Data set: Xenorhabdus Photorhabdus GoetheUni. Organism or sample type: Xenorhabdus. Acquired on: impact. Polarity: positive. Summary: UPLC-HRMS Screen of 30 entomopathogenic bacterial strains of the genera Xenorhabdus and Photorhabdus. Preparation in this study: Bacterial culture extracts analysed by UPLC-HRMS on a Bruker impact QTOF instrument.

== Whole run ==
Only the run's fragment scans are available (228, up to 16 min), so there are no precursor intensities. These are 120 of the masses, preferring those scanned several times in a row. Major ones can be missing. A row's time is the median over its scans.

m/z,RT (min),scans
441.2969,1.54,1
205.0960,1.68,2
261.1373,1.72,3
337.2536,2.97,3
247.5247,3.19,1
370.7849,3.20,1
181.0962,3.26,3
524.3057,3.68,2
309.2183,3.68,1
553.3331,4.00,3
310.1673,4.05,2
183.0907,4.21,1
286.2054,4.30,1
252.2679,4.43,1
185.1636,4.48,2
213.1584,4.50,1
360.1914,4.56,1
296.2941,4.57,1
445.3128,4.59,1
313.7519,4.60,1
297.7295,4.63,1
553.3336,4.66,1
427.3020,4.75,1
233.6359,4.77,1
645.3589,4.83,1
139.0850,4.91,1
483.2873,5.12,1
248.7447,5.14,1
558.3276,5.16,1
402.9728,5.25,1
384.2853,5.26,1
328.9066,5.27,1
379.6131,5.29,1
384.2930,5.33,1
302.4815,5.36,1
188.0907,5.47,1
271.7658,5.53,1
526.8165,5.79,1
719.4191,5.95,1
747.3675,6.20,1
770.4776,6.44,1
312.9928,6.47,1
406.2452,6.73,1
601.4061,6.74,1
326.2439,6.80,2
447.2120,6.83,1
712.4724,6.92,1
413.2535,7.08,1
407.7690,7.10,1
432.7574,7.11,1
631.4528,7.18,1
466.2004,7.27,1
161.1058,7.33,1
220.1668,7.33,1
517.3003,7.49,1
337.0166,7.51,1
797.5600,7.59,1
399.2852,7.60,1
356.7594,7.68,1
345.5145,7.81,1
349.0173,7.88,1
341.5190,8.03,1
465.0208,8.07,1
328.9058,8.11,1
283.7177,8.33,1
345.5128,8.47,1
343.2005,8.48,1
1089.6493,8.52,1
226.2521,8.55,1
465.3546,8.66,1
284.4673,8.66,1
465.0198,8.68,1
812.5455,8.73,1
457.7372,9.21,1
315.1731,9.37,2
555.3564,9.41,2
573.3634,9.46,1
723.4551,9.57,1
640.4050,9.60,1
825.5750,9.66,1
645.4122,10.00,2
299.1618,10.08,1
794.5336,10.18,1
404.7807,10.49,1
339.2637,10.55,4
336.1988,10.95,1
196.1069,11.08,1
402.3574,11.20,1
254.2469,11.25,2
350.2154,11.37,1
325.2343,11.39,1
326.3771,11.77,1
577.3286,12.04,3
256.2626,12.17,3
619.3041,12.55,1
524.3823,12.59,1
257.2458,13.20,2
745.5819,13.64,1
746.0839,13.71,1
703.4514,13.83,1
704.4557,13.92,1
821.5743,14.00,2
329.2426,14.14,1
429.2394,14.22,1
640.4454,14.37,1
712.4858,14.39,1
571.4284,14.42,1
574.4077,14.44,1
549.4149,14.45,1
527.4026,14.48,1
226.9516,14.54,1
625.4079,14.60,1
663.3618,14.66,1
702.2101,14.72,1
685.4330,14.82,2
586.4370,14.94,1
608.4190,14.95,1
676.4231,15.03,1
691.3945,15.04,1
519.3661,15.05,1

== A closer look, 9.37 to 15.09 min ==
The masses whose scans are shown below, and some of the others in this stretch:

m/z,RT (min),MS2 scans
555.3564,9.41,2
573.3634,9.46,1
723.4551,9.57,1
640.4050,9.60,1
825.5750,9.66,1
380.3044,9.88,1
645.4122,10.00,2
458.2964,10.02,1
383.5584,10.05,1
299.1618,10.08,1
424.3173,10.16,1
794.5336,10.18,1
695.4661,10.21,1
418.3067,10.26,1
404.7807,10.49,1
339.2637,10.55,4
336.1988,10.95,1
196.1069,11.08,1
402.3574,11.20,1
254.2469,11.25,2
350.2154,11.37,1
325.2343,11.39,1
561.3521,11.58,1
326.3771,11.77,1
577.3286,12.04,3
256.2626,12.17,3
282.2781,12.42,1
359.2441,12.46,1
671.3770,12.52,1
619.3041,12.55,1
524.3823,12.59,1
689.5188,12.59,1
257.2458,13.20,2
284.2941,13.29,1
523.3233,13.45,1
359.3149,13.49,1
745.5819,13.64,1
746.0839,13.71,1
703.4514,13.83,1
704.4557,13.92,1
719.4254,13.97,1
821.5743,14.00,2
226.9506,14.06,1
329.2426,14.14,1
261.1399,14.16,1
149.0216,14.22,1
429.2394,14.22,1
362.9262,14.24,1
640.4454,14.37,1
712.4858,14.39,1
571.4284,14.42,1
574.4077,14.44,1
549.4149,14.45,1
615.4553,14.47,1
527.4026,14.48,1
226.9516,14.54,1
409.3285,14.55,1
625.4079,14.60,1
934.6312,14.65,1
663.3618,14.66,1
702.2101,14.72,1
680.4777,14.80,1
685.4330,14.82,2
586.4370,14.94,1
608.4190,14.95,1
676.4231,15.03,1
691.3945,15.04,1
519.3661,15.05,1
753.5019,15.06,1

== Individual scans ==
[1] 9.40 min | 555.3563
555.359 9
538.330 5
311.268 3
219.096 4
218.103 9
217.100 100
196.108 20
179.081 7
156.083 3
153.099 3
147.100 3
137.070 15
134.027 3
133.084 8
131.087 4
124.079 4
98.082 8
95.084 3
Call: Formula candidates: C28H51N4O5S+ 0.37.

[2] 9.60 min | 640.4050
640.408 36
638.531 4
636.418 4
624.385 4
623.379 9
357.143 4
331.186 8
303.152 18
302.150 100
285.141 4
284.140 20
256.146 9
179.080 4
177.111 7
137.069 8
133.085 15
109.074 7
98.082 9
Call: Unassigned.

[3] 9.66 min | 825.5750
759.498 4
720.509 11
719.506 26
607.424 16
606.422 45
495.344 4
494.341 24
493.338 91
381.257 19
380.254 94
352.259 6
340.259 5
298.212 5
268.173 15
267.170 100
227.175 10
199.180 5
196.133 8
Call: C41H77N8O9+; most likely C41H73N7O9 as [M+NH4]+. No structure assigned.
Peak assignments: 196.133 C11H18NO2+ | 199.180 C11H23N2O+ | 759.498 C39H67N8O7+

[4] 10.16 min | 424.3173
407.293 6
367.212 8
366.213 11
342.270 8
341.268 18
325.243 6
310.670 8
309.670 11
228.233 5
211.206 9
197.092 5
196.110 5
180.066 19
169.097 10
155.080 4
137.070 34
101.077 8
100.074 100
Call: Formula candidates: C23H42N3O4+ 0.34.

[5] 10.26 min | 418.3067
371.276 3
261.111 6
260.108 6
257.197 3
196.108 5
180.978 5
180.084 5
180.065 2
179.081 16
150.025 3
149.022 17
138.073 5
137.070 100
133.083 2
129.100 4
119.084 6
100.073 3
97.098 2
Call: Ion formula probably C22H41N3NaO3+. Another ion of the same compound would help confirm this.
Peak assignments: 119.084 C9H11+ | 137.070 C7H9N2O+ | 149.022 C8H5O3+

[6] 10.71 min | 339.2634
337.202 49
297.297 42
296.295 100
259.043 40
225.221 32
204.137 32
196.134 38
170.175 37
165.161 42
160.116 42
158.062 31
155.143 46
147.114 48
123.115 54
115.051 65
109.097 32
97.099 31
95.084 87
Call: By mass alone: 155.143 C10H19O+, 97.099 C7H13+.

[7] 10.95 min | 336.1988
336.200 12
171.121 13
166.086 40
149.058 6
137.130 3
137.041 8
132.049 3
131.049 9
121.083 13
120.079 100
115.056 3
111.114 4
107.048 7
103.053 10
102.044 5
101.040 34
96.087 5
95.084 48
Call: Formula candidates: C19H30NO2S+ 0.34.

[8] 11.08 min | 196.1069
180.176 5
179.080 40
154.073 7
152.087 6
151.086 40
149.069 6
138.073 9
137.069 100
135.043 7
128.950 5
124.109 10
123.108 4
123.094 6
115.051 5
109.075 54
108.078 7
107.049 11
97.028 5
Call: The ion is C9H14N3O2+.
Peak assignments: 97.028 C5H5O2+ loss of C4H9N3 | 107.049 C7H7O+ loss of C2H7N3O | 109.075 C6H9N2+ loss of C3H5NO2 | 115.051 C4H7N2O2+ loss of C5H7N | 124.109 C8H14N+ loss of CN2O2 | 135.043 C8H7O2+ loss of CH7N3 | 137.069 C7H9N2O+ loss of C2H5NO | 149.069 C8H9N2O+ loss of CH5NO | 151.086 C8H11N2O+ loss of CH3NO | 179.080 C9H11N2O2+ loss of NH3

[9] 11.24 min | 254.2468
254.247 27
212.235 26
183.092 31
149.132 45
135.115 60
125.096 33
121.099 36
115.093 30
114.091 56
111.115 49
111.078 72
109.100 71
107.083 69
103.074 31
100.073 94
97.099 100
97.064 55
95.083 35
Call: Ion formula probably C16H32NO+.
Peak assignments: 95.083 C7H11+ loss of C9H21NO | 97.064 C6H9O+ loss of C10H23N | 97.099 C7H13+ loss of C9H19NO | 100.073 C5H10NO+ loss of C11H22 | 107.083 C8H11+ | 109.100 C8H13+ loss of C8H19NO | 111.078 C7H11O+ loss of C9H21N | 111.115 C8H15+ loss of C8H17NO | 114.091 C6H12NO+ loss of C10H20 | 121.099 C9H13+ | 125.096 C8H13O+ loss of C8H19N | 135.115 C10H15+ | 212.235 C14H30N+ loss of C2H2O | 254.247 C16H32NO+ precursor

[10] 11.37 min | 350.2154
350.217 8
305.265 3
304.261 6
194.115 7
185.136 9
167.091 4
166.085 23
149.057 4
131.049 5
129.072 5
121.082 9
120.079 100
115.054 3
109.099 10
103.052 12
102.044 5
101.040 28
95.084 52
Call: Formula candidates: C20H32NO2S+ 0.23.

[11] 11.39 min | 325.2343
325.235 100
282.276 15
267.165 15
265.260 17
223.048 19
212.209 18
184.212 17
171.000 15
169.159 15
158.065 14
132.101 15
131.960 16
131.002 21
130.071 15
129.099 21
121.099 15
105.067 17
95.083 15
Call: Ion formula probably C17H34NaO4+. Another ion of the same compound would help confirm this. Much of the strong signal is not assigned to this ion.

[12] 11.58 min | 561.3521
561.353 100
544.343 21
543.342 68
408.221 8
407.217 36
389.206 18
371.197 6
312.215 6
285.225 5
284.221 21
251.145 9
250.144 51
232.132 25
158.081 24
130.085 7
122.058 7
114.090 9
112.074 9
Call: Formula candidates: C31H49N2O7+ 0.39. Mass differences fit H2O to 543.342.

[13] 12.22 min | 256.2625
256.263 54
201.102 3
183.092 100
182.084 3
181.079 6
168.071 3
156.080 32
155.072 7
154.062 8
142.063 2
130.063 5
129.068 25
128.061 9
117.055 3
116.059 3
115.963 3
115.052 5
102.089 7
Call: Ion formula probably C16H34NO+. A better scan would help confirm this. Much of the strong signal is not assigned to this ion.

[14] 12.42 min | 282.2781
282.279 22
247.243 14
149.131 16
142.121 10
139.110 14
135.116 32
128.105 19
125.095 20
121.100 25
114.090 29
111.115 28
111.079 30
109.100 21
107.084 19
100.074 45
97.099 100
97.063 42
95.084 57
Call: The ion is C18H36NO+.
Peak assignments: 95.084 C7H11+ loss of C11H25NO | 97.063 C6H9O+ loss of C12H27N | 97.099 C7H13+ loss of C11H23NO | 100.074 C5H10NO+ loss of C13H26 | 107.084 C8H11+ | 109.100 C8H13+ loss of C10H23NO | 111.079 C7H11O+ loss of C11H25N | 111.115 C8H15+ loss of C10H21NO | 114.090 C6H12NO+ loss of C12H24 | 121.100 C9H13+ | 125.095 C8H13O+ loss of C10H23N | 128.105 C7H14NO+ loss of C11H22 | 135.116 C10H15+ | 139.110 C9H15O+ loss of C9H21N | 142.121 C8H16NO+ loss of C10H20 | 149.131 C11H17+ | 282.279 C18H36NO+ precursor

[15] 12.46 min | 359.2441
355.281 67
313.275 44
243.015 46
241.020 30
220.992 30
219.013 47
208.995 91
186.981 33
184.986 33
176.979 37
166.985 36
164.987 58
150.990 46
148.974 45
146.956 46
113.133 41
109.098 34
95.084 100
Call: By mass alone: 113.133 C8H17+.

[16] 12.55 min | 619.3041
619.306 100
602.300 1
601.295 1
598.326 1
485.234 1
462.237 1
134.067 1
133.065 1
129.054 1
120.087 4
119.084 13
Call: Formula candidates: C28H47N2O13+ 0.14.

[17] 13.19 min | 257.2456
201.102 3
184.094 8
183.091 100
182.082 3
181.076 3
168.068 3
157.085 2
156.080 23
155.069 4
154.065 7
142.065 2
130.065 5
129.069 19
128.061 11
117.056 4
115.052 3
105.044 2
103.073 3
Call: C16H33O2+; most likely C16H32O2 as [M+H]+. No structure assigned. Much of the strong signal is not assigned to this ion.

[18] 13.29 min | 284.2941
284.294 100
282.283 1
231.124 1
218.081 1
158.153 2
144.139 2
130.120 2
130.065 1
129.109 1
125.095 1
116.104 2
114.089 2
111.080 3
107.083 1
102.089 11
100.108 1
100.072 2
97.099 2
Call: The ion is C18H38NO+.
Chance of each structure for C18H37NO [M+H]+: N,N-dimethylhexadecanamide, CCCCCCCCCCCCCCCC(=O)N(C)C (14%) | Dodecanamide, N-hexyl-, CCCCCCCCCCCC(=O)NCCCCCC (12%) | N-tridecylpentanamide, CCCCCCCCCCCCCNC(=O)CCCC (3%) | something else (71%)
Peak assignments: 97.099 C7H13+ loss of C11H25NO | 102.089 C5H12NO+ loss of C13H26 | 107.083 C8H11+ | 111.080 C7H11O+ | 114.089 C6H12NO+ loss of C12H26 | 125.095 C8H13O+ | 130.120 C7H16NO+ loss of C11H22 | 144.139 C8H18NO+ loss of C10H20 | 158.153 C9H20NO+ loss of C9H18 | 284.294 C18H38NO+ precursor

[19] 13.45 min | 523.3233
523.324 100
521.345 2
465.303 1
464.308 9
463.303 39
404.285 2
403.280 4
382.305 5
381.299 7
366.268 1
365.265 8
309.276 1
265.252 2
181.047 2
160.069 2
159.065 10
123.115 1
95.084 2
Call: Tentatively 2,3-diacetyloxypropyl 12-acetyloxyoctadecanoate, CCCCCCC(CCCCCCCCCCC(=O)OCC(COC(C)=O)OC(C)=O)OC(C)=O or a related isomer (C27H48O8, [M+Na]+).
Chance of each structure for C27H48O8 [M+Na]+: 2,3-diacetyloxypropyl 12-acetyloxyoctadecanoate, CCCCCCC(CCCCCCCCCCC(=O)OCC(COC(C)=O)OC(C)=O)OC(C)=O (37%) | 1,3-diacetyloxypropan-2-yl 12-acetyloxyoctadecanoate, CCCCCCC(CCCCCCCCCCC(=O)OC(COC(C)=O)COC(C)=O)OC(C)=O (7%) | CCCCCCCC(CCCCCCCCCC(=O)OCC(COC(C)=O)OC(C)=O)OC(C)=O (6%) | 2,3-diacetyloxypropyl 3-acetyloxyoctadecanoate, CCCCCCCCCCCCCCCC(CC(=O)OCC(COC(C)=O)OC(C)=O)OC(C)=O (3%) | something else (47%)
Peak assignments: 159.065 C7H11O4+ | 265.252 C18H33O+ | 381.299 C23H41O4+ loss of C4H7NaO4 | 523.324 C27H48NaO8+ precursor

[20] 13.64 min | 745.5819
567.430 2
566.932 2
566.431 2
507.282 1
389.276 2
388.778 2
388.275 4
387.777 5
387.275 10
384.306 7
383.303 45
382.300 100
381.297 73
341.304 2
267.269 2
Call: Formula candidates: C41H82N2O7P+ 0.14.

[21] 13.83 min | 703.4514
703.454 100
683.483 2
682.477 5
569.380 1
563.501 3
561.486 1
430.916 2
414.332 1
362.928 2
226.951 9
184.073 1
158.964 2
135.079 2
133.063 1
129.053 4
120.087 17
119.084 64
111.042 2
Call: Ion formula probably C42H64NaO7+. Another ion of the same compound would help confirm this.
Peak assignments: 119.084 C9H11+ | 129.053 C6H9O3+ | 703.454 C42H64NaO7+ precursor

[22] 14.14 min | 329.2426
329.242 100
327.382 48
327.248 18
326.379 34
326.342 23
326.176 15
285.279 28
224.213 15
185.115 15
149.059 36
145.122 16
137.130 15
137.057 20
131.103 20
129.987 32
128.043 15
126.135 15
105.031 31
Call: No annotation.

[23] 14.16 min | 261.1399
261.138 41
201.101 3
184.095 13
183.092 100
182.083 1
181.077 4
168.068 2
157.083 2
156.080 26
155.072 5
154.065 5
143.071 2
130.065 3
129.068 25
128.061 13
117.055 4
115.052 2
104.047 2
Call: Tentatively 2,5-dibenzylpyrazine, c1ccc(Cc2cnc(Cc3ccccc3)cn2)cc1 or a related isomer (C18H16N2, [M+H]+).
Chance of each structure for C18H16N2 [M+H]+: 2,5-dibenzylpyrazine, c1ccc(Cc2cnc(Cc3ccccc3)cn2)cc1 (19%) | 4,6-dibenzylpyrimidine, c1ccc(Cc2cc(Cc3ccccc3)ncn2)cc1 (4%) | something else (77%)
Peak assignments: 129.068 C10H9+ loss of C8H8N2 | 154.065 C11H8N+ loss of C7H9N | 156.080 C11H10N+ loss of C7H7N | 183.092 C12H11N2+ loss of C6H6 | 261.138 C18H17N2+ precursor

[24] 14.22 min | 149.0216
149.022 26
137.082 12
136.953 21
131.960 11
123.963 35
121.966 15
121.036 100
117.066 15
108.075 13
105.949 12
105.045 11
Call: Ion formula probably C8H5O3+. A better scan would help confirm this. Much of the strong signal is not assigned to this ion.

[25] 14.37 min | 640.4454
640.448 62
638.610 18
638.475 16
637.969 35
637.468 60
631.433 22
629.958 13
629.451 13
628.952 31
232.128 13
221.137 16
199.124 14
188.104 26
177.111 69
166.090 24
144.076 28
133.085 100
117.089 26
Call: Unassigned.

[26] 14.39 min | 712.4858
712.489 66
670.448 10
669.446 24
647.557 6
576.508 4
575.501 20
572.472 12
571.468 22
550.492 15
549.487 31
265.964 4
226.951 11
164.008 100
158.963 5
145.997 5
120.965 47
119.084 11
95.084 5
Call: C37H72NNaO8P+; most likely C37H72NO8P as [M+Na]+. No structure assigned.
Peak assignments: 119.084 C9H11+ | 145.997 C2H6NNaO3P+ | 549.487 C35H65O4+ loss of C2H7NNaO4P | 571.468 C35H64NaO4+ loss of C2H8NO4P | 575.501 C35H68NaO4+ loss of C2H4NO4P | 669.446 C35H67NaO8P+ loss of C2H5N | 712.489 C37H72NNaO8P+ precursor

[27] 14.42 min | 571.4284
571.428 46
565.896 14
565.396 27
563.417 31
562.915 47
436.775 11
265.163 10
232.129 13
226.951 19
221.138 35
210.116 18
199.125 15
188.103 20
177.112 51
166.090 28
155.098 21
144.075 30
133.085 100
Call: No confident match or formula.

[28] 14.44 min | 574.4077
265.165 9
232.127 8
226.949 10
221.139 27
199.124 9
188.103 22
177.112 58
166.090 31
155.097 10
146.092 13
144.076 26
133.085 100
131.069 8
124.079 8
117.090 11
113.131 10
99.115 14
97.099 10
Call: By mass alone: 113.131 C8H17+, 99.115 C7H15+, 97.099 C7H13+.

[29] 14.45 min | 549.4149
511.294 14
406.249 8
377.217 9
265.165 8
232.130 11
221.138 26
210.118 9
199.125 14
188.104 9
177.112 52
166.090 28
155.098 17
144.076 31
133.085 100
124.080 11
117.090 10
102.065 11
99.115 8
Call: By mass alone: 99.115 C7H15+.

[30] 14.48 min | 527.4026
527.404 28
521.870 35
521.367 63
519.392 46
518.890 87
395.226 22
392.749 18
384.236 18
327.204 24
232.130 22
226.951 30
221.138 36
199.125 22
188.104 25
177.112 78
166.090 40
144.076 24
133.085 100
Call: No annotation.

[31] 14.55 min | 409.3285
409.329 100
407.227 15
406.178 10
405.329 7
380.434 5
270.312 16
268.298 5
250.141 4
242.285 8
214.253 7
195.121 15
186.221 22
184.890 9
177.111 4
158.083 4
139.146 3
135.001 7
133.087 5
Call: Ion formula probably C23H46NaO4+. Another ion of the same compound would help confirm this.

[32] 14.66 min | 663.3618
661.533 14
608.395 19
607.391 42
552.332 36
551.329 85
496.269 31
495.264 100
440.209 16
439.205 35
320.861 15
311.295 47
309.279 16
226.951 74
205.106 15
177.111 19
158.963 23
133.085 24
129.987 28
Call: Ion formula probably C32H51N6O9+. This spectrum alone may not be enough to confirm it.
Peak assignments: 309.279 C20H37O2+

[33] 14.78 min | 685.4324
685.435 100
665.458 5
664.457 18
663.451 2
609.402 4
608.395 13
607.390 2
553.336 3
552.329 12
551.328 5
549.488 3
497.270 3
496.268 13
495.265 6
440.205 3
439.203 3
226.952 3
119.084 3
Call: C42H63NaO4P+; most likely C42H63O4P as [M+Na]+. No structure assigned.
Peak assignments: 439.203 C26H32O4P+ | 495.265 C30H40O4P+ loss of C12H23Na | 551.328 C34H48O4P+ loss of C8H15Na | 685.435 C42H63NaO4P+ precursor

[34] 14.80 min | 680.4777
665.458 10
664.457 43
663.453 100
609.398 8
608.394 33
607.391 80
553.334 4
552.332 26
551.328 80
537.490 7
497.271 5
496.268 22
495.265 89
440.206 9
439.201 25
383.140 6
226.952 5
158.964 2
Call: Comes out with scan 33, and together they fit one molecule, C42H63O4P, as [M+Na]+ there and [M+NH4]+ here. [M+NH4]+ of C42H63O4P, probably Tris(2,4-di-tert-butylphenyl)phosphate, CC(C)(C)c1ccc(OP(=O)(Oc2ccc(C(C)(C)C)cc2C(C)(C)C)Oc2ccc(C(C)(C)C)cc2C(C)(C)C)c(C(C)(C)C)c1. Likely class: Organic phosphoric acids and derivatives.
Chance of each structure for C42H63O4P [M+NH4]+: Tris(2,4-di-tert-butylphenyl)phosphate, CC(C)(C)c1ccc(OP(=O)(Oc2ccc(C(C)(C)C)cc2C(C)(C)C)Oc2ccc(C(C)(C)C)cc2C(C)(C)C)c(C(C)(C)C)c1 (80%) | something else (20%)
Peak assignments: 383.140 C22H24O4P+ | 439.201 C26H32O4P+ | 495.265 C30H40O4P+ loss of C12H27N | 551.328 C34H48O4P+ loss of C8H19N | 607.391 C38H56O4P+ loss of C4H11N | 663.453 C42H64O4P+ loss of NH3

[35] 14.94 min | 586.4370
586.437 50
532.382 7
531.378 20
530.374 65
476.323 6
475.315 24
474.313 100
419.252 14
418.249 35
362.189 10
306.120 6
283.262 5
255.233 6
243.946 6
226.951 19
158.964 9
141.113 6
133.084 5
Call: C36H61NO3P+; most likely C36H60NO3P as [M+H]+. No structure assigned. Likely class: Benzene and substituted derivatives.
Chance of each structure for C36H60NO3P [M+H]+: CCCCN(CCCC)P(=O)(Oc1ccc(C(C)(C)C)cc1C(C)(C)C)Oc1ccc(C(C)(C)C)cc1C(C)(C)C (in silico) (11%) | CC(C)(C)c1cc(C(C)(C)C)c(OP(N)(=O)Oc2c(C(C)(C)C)cc(C(C)(C)C)cc2C(C)(C)C)c(C(C)(C)C)c1 (in silico) (3%) | something else (86%)
Peak assignments: 306.120 C16H21NO3P+ | 362.189 C20H29NO3P+ | 418.249 C24H37NO3P+ loss of C12H24 | 474.313 C28H45NO3P+ loss of C8H16 | 476.323 C28H47NO3P+ loss of C8H14 | 530.374 C32H53NO3P+ loss of C4H8 | 586.437 C36H61NO3P+ precursor

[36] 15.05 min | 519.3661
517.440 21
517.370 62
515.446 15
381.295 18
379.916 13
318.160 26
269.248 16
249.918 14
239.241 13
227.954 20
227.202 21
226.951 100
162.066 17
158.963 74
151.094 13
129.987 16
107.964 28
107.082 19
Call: Unknown.

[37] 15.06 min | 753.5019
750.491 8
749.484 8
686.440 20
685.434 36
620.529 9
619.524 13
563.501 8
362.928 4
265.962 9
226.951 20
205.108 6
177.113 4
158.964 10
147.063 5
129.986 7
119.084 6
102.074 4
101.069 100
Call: Mass differences fit C5H8 to 685.434. By mass alone: 101.069 C4H9N2O+.

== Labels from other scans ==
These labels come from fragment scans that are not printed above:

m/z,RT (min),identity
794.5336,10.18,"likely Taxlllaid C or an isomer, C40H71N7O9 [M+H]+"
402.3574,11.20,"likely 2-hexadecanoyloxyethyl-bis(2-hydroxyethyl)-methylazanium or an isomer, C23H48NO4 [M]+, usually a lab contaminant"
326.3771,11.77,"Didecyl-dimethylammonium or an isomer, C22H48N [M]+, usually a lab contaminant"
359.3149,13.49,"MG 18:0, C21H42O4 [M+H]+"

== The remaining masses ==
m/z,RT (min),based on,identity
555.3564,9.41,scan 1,unknown
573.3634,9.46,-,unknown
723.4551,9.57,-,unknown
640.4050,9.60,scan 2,unknown
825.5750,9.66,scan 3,probably C41H73N7O9 [M+NH4]+
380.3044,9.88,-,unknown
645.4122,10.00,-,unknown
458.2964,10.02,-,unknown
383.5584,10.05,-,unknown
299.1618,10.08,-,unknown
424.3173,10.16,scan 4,unknown
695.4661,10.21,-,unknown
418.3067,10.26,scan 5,tentatively C22H41N3NaO3+
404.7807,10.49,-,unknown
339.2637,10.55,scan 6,unknown
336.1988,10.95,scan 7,unknown
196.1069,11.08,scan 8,C9H14N3O2+
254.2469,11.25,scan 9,tentatively C16H32NO+
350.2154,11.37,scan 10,unknown
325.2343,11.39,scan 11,tentatively C17H34NaO4+ (the spectrum may be mixed)
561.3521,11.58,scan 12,unknown
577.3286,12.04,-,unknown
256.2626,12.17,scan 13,tentatively C16H34NO+ (the spectrum may be mixed)
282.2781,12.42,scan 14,C18H36NO+
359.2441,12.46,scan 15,unknown
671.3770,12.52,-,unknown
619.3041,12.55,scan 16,unknown
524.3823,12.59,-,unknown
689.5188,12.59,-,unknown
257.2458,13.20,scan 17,probably C16H32O2 [M+H]+ (the spectrum may be mixed)
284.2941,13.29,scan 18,C18H38NO+
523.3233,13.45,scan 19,"tentatively 2,3-diacetyloxypropyl 12-acetyloxyoctadecanoate or an isomer, C27H48O8 [M+Na]+"
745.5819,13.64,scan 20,unknown
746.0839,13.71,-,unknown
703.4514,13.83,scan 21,tentatively C42H64NaO7+
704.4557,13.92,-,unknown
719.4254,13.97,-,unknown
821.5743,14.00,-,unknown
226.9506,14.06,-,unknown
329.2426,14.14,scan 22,unknown
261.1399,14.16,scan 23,"tentatively 2,5-dibenzylpyrazine or an isomer, C18H16N2 [M+H]+"
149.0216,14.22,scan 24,tentatively C8H5O3+ (the spectrum may be mixed)
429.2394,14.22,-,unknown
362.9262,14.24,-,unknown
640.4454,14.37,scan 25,unknown
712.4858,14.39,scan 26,probably C37H72NO8P [M+Na]+
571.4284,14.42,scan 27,unknown
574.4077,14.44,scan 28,unknown
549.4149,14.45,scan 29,unknown
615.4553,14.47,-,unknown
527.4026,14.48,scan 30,unknown
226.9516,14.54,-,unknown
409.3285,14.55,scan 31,tentatively C23H46NaO4+
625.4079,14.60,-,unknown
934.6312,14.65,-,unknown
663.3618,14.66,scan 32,tentatively C32H51N6O9+
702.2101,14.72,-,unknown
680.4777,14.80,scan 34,"likely Tris(2,4-di-tert-butylphenyl)phosphate, C42H63O4P [M+NH4]+, usually a lab contaminant"
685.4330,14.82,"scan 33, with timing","probably [M+Na]+ of the molecule that gives 680.4777 (likely Tris(2,4-di-tert-butylphenyl)phosphate), usually a lab contaminant"
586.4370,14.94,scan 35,probably C36H60NO3P [M+H]+
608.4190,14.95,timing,probably [M+Na]+ of the molecule that gives 586.4370 (C36H60NO3P)
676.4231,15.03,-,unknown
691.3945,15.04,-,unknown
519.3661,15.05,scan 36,unknown
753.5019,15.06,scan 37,unknown

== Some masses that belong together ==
- At 14.80 min, 2 masses probably come from one molecule, likely Tris(2,4-di-tert-butylphenyl)phosphate (C42H63O4P), usually a lab contaminant: 680.4777 [M+NH4]+ and 685.4330 [M+Na]+.
- At 14.94 min, 2 masses probably come from one molecule, C36H60NO3P: 586.4370 [M+H]+ and 608.4190 [M+Na]+.